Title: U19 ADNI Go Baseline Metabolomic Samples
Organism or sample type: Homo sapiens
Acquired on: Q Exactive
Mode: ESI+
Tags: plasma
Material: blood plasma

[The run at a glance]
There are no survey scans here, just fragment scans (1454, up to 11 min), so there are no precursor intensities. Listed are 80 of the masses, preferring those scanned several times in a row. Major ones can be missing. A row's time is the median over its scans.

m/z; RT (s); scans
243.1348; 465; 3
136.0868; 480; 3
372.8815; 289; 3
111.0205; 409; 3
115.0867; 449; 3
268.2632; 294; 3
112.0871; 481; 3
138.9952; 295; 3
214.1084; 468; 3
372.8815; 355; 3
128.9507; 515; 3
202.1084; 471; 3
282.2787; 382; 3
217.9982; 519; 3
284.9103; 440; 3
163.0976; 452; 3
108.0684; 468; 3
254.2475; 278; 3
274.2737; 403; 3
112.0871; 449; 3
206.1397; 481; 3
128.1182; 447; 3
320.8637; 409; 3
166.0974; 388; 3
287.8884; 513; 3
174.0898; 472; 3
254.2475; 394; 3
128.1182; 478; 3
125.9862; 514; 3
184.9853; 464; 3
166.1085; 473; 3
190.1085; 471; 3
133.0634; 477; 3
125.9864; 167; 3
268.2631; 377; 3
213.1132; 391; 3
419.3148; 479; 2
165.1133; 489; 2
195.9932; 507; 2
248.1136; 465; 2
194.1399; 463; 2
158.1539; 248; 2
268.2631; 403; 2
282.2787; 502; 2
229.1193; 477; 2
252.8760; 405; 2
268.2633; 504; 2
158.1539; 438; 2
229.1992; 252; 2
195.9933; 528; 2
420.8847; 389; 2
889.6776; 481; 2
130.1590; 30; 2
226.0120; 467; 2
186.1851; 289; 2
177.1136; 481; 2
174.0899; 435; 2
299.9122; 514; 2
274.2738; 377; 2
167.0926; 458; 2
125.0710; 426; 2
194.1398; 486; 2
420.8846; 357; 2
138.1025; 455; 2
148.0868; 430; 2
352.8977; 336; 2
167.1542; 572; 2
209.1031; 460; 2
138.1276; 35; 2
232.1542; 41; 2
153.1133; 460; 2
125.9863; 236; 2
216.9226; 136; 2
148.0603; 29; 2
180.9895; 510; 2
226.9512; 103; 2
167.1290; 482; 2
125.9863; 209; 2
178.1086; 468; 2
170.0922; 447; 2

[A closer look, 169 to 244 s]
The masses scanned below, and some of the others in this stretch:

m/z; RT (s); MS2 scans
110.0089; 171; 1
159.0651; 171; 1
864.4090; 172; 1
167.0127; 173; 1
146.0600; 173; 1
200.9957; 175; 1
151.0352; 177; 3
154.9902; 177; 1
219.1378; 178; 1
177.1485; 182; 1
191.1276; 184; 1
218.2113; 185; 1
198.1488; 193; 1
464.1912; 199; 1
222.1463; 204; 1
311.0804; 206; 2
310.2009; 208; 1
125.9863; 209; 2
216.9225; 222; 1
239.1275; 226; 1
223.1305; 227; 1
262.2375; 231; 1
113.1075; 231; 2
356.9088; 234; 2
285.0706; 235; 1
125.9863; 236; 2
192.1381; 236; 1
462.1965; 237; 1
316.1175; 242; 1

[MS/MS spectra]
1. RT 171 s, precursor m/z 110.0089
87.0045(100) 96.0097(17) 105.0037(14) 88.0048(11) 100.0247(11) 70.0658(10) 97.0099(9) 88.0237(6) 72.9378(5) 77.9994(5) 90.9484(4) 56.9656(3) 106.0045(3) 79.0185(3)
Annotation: Likely magnesium adduct ion: MgC3H4NO2+. Estimated probability 0.94.

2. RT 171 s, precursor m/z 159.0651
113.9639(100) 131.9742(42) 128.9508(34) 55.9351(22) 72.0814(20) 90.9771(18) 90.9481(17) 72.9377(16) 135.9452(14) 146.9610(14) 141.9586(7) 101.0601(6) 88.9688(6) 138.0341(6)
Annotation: Best ion formula, uncertain: C7H11O4+. Possibly formed in the source. Some main peaks are unassigned, so the spectrum may be mixed.

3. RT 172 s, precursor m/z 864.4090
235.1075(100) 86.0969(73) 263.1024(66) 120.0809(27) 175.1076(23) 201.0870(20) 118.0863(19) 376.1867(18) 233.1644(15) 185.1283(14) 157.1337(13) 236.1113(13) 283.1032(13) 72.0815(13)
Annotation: Ion C38H58N9O14+, likely [M+H]+ of C38H57N9O14; structure open. Estimated probability 0.75.
Structure candidates for C38H57N9O14 [M+H]+, most likely first:
- 17% CC(C)CC(NC(=O)C(Cc1ccccc1)NC(=O)C(N)CC(=O)O)C(=O)NC(C)C(=O)NC(CCC(=O)O)C(=O)NCC(=O)NCC(=O)NCC(=O)NC(C(=O)O)C(C)C (in silico)
- 83% none of these
Fragment ions:
- 376.1867 C19H26N3O5+
- 263.1024 C13H15N2O4+
- 235.1075 C12H15N2O3+
- 233.1644 C14H21N2O+
- 201.0870 C8H13N2O4+
- 185.1283 C9H17N2O2+
- 175.1076 C7H15N2O3+
- 157.1337 C8H17N2O+
- 120.0809 C8H10N+
- 118.0863 C5H12NO2+
- 86.0969 C5H12N+
- 72.0815 C4H10N+

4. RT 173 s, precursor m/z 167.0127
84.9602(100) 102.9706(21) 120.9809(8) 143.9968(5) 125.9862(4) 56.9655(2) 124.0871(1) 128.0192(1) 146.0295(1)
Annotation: Reads as inorganic or metal-containing ion. Estimated probability 0.80.

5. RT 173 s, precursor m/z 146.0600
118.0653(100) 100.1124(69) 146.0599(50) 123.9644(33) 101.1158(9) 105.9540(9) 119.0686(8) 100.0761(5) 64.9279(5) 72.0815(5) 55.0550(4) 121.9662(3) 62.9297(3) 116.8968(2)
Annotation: The ion is C9H8NO+.

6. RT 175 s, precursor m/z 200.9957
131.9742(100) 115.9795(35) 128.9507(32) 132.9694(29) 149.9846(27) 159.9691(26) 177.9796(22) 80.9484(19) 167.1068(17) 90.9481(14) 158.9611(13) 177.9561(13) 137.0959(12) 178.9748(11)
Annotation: Reads as inorganic or metal-containing ion. Estimated probability 0.80.

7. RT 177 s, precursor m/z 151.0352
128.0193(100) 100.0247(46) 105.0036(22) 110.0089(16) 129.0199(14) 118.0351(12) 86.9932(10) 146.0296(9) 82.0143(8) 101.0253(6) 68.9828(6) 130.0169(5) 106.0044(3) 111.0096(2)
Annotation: Likely magnesium adduct ion: MgC5H7N2O2+. Estimated probability 0.79.

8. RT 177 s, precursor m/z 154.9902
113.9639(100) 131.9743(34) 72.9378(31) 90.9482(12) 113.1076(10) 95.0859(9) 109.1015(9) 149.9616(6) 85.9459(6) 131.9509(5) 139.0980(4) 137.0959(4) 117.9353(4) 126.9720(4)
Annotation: Reads as inorganic or metal-containing ion. Estimated probability 0.80.

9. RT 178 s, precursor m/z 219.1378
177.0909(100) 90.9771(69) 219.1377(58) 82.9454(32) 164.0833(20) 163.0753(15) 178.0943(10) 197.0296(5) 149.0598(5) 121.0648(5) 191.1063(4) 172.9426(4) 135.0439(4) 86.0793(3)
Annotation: Ion C14H19O2+, likely [M+H]+ of C14H18O2; structure open. Estimated probability 0.74.
Structure candidates for C14H18O2 [M+H]+, most likely first:
- 37% 2,2,7,7-tetramethyl-3,6-dihydrofuro[3,2-g][1]benzofuran, CC1(C)Cc2ccc3c(c2O1)OC(C)(C)C3
- 16% 2,2-dimethyl-7-(2-methylprop-2-enoxy)-3H-1-benzofuran, C=C(C)COc1cccc2c1OC(C)(C)C2
- 6% 3,8-dimethyl-2,3,4,7,8,9-hexahydropyrano[2,3-g]chromene, CC1COc2cc3c(cc2C1)OCC(C)C3
- 41% none of these
Fragment ions:
- 219.1377 C14H19O2+ (precursor)
- 191.1063 C12H15O2+ (loss of C2H4)
- 177.0909 C11H13O2+ (loss of C3H6)
- 164.0833 C10H12O2+•
- 163.0753 C10H11O2+ (loss of C4H8)
- 149.0598 C9H9O2+ (loss of C5H10)
- 121.0648 C8H9O+ (loss of C6H10O)

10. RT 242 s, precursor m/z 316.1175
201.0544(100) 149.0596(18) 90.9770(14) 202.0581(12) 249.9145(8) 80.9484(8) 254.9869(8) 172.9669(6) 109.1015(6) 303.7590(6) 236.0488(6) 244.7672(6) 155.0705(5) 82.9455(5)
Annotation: Best ion formula, uncertain: C17H18NO5+. Estimated probability 0.88.
Fragment ions:
- 201.0544 C12H9O3+ (loss of C5H9NO2)
- 155.0705 C8H11O3+ (loss of C9H7NO2)
- 149.0596 C9H9O2+ (loss of C8H9NO3)
- 109.1015 C8H13+

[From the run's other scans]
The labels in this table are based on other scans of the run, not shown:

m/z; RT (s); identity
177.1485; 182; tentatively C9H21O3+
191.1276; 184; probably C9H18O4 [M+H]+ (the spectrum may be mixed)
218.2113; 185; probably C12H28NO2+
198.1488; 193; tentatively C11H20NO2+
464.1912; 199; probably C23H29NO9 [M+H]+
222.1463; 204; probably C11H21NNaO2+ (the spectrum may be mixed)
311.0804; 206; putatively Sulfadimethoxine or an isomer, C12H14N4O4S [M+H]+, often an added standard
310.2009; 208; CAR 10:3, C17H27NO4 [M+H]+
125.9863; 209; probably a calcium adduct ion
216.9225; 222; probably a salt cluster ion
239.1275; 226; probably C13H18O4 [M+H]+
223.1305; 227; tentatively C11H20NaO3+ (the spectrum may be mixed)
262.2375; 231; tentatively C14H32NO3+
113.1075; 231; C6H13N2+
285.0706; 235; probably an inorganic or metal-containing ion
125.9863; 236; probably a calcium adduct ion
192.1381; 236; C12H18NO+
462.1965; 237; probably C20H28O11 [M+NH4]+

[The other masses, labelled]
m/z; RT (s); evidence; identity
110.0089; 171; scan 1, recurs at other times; probably a magnesium adduct ion (perhaps background, or a peak's tail)
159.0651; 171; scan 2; tentatively C7H11O4+ (the spectrum may be mixed)
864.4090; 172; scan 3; probably C38H57N9O14 [M+H]+
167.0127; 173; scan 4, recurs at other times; probably an inorganic or metal-containing ion (perhaps background, or a peak's tail)
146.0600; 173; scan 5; probably C9H8NO+
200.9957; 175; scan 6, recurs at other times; probably an inorganic or metal-containing ion (perhaps background, or a peak's tail)
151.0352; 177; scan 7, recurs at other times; probably a magnesium adduct ion (perhaps background, or a peak's tail)
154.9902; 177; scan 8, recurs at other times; probably an inorganic or metal-containing ion (perhaps background, or a peak's tail)
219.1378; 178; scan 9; probably C14H18O2 [M+H]+
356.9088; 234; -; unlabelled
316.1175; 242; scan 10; tentatively C17H18NO5+